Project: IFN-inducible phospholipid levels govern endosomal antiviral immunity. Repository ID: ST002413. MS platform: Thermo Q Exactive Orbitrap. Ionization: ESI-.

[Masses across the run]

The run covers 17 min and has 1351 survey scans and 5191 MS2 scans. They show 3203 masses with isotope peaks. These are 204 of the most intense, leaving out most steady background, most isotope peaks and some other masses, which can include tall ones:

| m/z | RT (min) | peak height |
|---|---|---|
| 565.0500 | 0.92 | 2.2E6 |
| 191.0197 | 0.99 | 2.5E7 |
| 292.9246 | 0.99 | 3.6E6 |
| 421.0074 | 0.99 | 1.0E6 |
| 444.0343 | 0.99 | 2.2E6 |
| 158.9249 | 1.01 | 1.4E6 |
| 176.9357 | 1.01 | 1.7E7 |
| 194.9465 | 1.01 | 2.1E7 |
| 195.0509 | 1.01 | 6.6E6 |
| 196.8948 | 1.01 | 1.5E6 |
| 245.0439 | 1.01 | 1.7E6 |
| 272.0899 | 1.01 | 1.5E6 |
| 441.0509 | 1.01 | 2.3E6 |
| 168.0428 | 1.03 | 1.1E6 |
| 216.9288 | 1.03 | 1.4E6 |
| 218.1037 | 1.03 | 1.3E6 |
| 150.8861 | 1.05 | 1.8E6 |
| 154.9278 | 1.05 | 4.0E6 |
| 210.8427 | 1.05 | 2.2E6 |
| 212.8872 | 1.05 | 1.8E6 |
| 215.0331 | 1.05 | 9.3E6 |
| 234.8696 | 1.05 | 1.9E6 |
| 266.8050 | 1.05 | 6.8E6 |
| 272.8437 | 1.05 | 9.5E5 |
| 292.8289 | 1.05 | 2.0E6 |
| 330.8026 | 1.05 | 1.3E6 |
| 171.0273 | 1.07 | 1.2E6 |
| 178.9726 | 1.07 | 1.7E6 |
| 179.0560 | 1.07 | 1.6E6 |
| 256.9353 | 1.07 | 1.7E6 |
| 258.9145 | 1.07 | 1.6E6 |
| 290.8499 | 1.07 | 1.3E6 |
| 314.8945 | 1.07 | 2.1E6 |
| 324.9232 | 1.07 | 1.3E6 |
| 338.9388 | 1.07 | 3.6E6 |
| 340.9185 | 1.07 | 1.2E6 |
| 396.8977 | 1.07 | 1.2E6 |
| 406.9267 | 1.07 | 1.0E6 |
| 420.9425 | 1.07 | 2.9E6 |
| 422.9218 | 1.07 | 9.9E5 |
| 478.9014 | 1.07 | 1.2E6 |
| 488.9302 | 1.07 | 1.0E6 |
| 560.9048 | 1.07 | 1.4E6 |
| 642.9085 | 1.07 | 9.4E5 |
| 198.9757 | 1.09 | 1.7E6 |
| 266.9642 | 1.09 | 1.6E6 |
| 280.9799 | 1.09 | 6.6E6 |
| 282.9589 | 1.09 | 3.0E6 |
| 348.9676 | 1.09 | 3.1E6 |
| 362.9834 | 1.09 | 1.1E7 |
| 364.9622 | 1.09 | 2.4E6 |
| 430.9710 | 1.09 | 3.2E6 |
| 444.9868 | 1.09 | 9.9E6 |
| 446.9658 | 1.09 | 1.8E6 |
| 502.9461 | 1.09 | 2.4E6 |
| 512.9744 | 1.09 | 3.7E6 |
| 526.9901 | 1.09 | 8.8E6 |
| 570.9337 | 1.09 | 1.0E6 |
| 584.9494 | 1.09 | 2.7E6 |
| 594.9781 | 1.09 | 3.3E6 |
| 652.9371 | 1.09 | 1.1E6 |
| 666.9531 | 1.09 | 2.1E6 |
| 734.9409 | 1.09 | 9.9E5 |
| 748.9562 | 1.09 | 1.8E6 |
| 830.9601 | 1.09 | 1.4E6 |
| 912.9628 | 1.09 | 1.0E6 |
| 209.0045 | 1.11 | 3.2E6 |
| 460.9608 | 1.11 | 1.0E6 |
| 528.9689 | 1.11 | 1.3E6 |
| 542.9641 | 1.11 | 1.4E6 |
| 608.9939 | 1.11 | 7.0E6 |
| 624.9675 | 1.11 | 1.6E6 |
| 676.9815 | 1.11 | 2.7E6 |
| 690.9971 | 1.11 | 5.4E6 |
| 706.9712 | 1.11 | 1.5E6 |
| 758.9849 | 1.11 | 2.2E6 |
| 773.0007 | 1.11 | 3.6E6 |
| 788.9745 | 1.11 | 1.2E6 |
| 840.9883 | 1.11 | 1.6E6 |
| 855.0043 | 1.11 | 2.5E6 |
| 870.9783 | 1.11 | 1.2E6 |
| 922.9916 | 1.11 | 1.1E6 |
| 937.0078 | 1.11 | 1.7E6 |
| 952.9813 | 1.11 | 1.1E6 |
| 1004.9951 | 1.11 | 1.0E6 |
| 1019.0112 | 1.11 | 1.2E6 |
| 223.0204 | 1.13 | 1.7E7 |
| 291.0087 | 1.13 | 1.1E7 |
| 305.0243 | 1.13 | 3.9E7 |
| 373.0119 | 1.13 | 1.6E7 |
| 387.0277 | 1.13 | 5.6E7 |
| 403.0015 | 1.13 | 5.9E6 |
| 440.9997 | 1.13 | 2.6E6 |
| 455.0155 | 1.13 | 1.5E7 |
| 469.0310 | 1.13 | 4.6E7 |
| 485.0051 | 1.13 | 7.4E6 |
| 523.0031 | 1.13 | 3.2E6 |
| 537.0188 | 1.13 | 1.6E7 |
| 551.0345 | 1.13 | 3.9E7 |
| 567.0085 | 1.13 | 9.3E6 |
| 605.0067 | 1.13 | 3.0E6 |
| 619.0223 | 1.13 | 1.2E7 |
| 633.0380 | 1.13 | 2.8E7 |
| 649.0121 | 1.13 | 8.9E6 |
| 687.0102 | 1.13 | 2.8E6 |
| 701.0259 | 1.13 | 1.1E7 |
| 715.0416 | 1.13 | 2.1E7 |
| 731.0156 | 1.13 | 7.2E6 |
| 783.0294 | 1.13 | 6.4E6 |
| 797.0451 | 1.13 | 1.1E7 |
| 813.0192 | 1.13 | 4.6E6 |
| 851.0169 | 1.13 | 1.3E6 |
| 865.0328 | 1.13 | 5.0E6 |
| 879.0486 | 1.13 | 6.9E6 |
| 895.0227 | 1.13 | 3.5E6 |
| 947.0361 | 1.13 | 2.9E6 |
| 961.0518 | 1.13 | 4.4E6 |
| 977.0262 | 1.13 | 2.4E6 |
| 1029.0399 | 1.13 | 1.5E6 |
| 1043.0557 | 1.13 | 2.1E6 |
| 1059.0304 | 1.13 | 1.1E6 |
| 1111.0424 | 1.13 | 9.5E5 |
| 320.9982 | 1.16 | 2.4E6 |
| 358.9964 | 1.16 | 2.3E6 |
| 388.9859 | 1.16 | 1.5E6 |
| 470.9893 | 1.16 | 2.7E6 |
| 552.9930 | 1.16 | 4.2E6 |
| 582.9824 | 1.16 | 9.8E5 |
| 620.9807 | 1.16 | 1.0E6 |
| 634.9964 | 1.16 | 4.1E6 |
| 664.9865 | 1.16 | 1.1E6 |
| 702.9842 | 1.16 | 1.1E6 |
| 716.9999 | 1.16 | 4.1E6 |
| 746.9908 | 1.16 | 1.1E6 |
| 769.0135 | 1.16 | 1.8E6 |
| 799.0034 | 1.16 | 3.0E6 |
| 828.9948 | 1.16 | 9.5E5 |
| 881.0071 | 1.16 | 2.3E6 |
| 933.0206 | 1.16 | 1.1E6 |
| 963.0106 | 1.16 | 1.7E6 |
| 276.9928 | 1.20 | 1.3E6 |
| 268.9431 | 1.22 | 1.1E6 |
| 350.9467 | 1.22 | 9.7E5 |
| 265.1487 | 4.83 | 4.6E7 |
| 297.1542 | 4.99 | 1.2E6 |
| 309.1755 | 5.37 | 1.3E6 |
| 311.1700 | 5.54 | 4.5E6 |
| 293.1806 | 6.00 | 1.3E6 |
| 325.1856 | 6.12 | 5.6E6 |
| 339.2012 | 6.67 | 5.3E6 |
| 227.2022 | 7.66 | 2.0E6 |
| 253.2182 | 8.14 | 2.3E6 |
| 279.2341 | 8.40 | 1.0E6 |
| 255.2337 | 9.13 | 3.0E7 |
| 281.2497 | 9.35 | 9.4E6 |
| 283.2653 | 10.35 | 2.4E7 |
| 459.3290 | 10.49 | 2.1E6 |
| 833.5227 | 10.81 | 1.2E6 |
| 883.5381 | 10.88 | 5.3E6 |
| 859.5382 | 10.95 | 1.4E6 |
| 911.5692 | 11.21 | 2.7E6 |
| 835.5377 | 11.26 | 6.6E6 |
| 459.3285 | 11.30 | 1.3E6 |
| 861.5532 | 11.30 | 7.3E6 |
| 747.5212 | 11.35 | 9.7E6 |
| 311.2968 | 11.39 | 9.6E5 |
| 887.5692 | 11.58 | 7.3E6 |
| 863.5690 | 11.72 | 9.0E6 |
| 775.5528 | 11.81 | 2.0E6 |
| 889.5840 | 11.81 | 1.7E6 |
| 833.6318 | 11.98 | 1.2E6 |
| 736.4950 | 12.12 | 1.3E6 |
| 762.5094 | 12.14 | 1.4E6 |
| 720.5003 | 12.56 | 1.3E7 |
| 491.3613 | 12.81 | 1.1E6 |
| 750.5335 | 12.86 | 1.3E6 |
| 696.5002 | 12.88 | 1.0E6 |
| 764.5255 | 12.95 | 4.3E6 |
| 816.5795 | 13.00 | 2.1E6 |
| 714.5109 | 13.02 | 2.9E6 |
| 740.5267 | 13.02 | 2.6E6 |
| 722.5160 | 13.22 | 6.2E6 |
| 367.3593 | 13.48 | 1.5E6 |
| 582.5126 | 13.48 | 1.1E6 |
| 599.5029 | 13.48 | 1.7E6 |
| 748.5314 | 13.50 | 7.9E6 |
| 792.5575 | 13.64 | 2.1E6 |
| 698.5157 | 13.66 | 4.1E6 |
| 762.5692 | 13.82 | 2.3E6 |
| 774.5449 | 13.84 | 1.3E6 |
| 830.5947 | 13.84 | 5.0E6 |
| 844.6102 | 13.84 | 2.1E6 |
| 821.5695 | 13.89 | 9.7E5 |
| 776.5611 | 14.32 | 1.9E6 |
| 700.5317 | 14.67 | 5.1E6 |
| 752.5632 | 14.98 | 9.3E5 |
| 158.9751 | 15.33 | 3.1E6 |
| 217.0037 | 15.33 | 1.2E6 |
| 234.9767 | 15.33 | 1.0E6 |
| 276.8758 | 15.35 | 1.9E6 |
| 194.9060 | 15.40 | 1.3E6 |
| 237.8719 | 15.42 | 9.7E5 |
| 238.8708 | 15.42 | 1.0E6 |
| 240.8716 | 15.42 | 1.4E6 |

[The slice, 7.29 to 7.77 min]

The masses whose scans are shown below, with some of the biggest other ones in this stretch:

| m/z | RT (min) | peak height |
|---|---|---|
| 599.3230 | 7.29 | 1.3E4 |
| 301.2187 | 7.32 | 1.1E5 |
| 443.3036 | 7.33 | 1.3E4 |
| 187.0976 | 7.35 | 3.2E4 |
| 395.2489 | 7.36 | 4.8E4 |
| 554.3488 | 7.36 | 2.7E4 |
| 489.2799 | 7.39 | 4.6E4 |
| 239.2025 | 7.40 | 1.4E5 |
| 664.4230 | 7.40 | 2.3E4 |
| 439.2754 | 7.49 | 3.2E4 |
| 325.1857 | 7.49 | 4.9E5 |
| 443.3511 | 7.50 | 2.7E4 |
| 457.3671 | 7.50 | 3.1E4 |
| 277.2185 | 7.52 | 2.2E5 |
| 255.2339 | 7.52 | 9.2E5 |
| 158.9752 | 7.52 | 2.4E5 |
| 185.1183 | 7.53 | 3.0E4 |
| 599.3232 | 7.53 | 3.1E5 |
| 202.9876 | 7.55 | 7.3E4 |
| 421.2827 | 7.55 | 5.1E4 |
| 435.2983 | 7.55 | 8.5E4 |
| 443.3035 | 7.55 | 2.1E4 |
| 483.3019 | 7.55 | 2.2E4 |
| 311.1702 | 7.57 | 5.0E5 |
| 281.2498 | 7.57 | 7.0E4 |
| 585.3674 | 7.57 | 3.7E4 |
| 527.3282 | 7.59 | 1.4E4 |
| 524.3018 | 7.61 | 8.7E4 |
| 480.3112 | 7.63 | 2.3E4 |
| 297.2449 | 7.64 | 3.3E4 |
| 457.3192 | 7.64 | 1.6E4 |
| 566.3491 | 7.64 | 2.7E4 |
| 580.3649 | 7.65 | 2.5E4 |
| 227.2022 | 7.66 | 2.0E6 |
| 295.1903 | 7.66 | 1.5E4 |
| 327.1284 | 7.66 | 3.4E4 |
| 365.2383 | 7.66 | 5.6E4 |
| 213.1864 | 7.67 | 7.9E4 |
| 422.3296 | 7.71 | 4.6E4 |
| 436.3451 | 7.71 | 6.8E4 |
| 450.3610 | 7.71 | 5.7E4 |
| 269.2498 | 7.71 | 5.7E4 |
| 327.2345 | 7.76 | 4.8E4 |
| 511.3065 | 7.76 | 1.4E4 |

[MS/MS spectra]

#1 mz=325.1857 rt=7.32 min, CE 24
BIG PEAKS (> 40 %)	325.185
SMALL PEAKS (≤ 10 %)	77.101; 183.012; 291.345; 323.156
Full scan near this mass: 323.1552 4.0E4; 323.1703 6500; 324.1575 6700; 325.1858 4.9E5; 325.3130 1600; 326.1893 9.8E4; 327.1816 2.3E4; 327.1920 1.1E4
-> Tentative composition C18H29O3S-. A better scan would help confirm this.

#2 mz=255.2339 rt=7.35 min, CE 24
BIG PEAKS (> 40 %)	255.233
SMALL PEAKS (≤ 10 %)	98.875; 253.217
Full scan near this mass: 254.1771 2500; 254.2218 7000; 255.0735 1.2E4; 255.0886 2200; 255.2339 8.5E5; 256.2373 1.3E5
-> Tentative composition C16H31O2-. A better scan would help confirm this.

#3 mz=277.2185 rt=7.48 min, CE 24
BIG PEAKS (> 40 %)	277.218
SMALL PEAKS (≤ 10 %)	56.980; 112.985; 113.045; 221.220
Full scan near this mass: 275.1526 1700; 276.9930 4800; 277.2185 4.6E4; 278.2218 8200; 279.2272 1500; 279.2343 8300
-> Tentative composition C18H29O2-.

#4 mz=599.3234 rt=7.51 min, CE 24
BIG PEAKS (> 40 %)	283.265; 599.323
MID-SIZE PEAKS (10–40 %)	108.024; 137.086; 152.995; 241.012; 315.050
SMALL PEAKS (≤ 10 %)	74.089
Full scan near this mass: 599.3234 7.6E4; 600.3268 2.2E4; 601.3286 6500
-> Assigned product ions: 315.050 C9H16O10P-, 283.265 C18H35O2-, 241.012 C6H10O8P-. Fragments are those of a lysophosphatidylinositol. Mass fits LPI 18:0, C27H53O12P, as [M-H]-.

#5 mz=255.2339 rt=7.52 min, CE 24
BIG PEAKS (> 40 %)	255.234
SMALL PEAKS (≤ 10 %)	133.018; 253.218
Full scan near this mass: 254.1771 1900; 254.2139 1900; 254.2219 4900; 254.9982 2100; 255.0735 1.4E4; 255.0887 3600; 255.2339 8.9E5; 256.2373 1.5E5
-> Tentative composition C16H31O2-. A better scan would help confirm this.

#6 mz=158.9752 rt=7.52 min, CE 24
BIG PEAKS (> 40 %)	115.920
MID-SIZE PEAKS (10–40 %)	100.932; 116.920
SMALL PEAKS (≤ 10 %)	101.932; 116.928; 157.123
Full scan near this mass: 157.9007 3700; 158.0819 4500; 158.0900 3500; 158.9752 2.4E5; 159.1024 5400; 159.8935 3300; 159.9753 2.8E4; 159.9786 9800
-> Reads as inorganic or metal-containing ion. (p = 0.80)

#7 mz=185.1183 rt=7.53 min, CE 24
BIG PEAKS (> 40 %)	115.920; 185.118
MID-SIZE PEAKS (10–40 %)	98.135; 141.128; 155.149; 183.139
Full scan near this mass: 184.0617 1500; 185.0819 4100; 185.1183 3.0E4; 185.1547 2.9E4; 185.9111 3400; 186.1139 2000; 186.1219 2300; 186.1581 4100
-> Mass differences fit CO2 to 141.128. Tentative composition C10H17O3-. A better scan would help confirm this. The spectrum may be mixed.

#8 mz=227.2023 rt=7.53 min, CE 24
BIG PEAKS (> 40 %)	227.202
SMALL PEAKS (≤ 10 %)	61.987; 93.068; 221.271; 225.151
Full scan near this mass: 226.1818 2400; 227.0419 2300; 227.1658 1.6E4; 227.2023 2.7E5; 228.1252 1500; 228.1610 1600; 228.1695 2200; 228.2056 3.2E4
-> Tentative composition C14H27O2-. A better scan would help confirm this.

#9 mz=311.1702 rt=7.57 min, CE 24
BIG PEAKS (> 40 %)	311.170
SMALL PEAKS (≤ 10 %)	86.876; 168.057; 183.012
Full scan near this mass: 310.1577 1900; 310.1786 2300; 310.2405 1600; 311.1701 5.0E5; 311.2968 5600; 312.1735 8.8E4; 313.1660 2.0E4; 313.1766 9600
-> Tentative composition C17H27O3S-. A better scan would help confirm this. (p = 0.79).
Chance of each structure for C17H28O3S [M-H]-: C11-LAS, CCCCCCC(CCCC)c1ccc(S(=O)(=O)O)cc1, p=0.17 | 4-undecan-3-ylbenzenesulfonic acid, CCCCCCCCC(CC)c1ccc(S(=O)(=O)O)cc1, p=0.05 | not listed, p=0.78

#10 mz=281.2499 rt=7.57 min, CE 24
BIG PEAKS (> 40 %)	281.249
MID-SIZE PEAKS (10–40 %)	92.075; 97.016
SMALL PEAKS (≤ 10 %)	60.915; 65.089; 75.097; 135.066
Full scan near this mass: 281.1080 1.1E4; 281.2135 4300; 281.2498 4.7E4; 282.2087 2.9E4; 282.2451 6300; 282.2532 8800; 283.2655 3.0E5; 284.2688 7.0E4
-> Tentative composition C18H33O2-.

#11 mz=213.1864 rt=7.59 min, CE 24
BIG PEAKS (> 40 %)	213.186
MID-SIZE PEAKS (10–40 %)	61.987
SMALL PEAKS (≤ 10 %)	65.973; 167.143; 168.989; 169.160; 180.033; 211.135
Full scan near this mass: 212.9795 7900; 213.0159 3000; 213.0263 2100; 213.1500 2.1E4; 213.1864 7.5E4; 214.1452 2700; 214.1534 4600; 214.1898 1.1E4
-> Mass differences fit C2H6O to 167.143. Tentative composition C13H25O2-. A better scan would help confirm this.

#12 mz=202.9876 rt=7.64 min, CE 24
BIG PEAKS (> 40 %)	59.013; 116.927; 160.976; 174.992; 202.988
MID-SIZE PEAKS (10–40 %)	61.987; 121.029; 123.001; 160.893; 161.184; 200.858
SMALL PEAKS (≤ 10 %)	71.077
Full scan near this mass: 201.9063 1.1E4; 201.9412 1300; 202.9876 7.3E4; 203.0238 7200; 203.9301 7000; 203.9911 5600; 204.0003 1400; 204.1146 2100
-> Mass differences fit CO to 174.992, C2H2O to 160.976.

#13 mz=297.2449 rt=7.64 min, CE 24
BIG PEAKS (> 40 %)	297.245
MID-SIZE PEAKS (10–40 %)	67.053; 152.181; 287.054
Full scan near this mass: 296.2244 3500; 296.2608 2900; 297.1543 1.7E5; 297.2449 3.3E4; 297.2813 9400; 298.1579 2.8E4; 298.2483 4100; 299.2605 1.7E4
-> Tentative composition C18H33O3-. The spectrum may be mixed.

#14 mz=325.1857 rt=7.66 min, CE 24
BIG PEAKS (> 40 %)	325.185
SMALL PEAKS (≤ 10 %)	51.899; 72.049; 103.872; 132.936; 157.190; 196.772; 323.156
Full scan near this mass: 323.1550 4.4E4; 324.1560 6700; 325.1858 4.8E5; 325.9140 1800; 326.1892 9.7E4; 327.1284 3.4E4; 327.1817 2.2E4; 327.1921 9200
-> Tentative composition C18H29O3S-. A better scan would help confirm this.

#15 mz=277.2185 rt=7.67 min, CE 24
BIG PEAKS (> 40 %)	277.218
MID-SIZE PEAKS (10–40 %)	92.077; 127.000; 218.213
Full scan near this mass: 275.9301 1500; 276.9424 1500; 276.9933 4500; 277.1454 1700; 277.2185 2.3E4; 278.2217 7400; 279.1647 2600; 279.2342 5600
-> Tentative composition C18H29O2-.

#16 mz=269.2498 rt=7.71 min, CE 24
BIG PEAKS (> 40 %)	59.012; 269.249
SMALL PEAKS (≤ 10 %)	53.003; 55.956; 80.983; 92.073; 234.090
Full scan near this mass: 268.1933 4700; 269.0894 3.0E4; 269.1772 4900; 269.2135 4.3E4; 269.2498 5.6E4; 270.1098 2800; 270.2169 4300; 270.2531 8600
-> Tentative composition C17H33O2-. The spectrum may be mixed.

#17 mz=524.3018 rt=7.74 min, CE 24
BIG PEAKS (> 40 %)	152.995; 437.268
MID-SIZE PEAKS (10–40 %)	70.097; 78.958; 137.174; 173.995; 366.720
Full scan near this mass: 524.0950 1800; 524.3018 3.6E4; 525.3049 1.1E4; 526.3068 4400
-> Fragment formulas: 437.268 C21H42O7P-, 152.995 C3H6O5P-. A weak lead: LPS 18:0, C24H48NO9P, [M-H]-. (p = 0.51)

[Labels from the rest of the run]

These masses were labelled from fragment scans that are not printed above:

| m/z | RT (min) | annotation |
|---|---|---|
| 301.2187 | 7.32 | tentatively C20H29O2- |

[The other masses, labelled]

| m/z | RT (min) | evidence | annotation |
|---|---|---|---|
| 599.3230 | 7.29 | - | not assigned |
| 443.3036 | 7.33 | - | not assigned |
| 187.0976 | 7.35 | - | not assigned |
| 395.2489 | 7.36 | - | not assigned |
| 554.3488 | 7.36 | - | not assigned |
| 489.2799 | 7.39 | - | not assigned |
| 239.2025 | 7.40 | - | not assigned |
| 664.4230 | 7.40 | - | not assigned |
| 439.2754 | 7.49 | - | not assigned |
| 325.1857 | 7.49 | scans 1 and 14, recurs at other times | tentatively C18H29O3S- (perhaps background, or a peak's tail) |
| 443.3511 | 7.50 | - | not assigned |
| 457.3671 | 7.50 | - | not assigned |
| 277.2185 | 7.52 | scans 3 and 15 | tentatively C18H29O2- |
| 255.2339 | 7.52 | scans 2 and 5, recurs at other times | tentatively C16H31O2- (perhaps background, or a peak's tail) |
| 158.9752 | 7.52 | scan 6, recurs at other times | probably an inorganic or metal-containing ion (perhaps background, or a peak's tail) |
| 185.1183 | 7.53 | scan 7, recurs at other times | tentatively C10H17O3- (the spectrum may be mixed) (perhaps background, or a peak's tail) |
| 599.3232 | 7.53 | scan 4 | LPI 18:0, C27H53O12P [M-H]- |
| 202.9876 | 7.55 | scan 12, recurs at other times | not assigned (perhaps background, or a peak's tail) |
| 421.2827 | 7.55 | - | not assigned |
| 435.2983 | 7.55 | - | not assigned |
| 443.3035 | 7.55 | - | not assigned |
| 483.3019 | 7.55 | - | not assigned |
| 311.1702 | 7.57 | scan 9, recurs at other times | tentatively C17H27O3S- (perhaps background, or a peak's tail) |
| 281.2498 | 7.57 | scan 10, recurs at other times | tentatively C18H33O2- (perhaps background, or a peak's tail) |
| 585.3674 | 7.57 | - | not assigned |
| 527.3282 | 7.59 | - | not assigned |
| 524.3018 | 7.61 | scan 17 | tentatively LPS 18:0, C24H48NO9P [M-H]- |
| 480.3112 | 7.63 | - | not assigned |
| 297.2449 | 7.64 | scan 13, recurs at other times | tentatively C18H33O3- (the spectrum may be mixed) (perhaps background, or a peak's tail) |
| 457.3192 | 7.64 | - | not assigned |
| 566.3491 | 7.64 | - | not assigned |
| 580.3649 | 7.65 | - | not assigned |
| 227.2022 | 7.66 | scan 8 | tentatively C14H27O2- |
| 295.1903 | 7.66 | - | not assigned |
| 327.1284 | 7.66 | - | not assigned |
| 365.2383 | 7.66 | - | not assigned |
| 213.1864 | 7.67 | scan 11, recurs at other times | tentatively C13H25O2- (perhaps background, or a peak's tail) |
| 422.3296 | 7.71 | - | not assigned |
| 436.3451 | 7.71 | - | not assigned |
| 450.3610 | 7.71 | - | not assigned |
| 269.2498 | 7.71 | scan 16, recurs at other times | tentatively C17H33O2- (the spectrum may be mixed) (perhaps background, or a peak's tail) |
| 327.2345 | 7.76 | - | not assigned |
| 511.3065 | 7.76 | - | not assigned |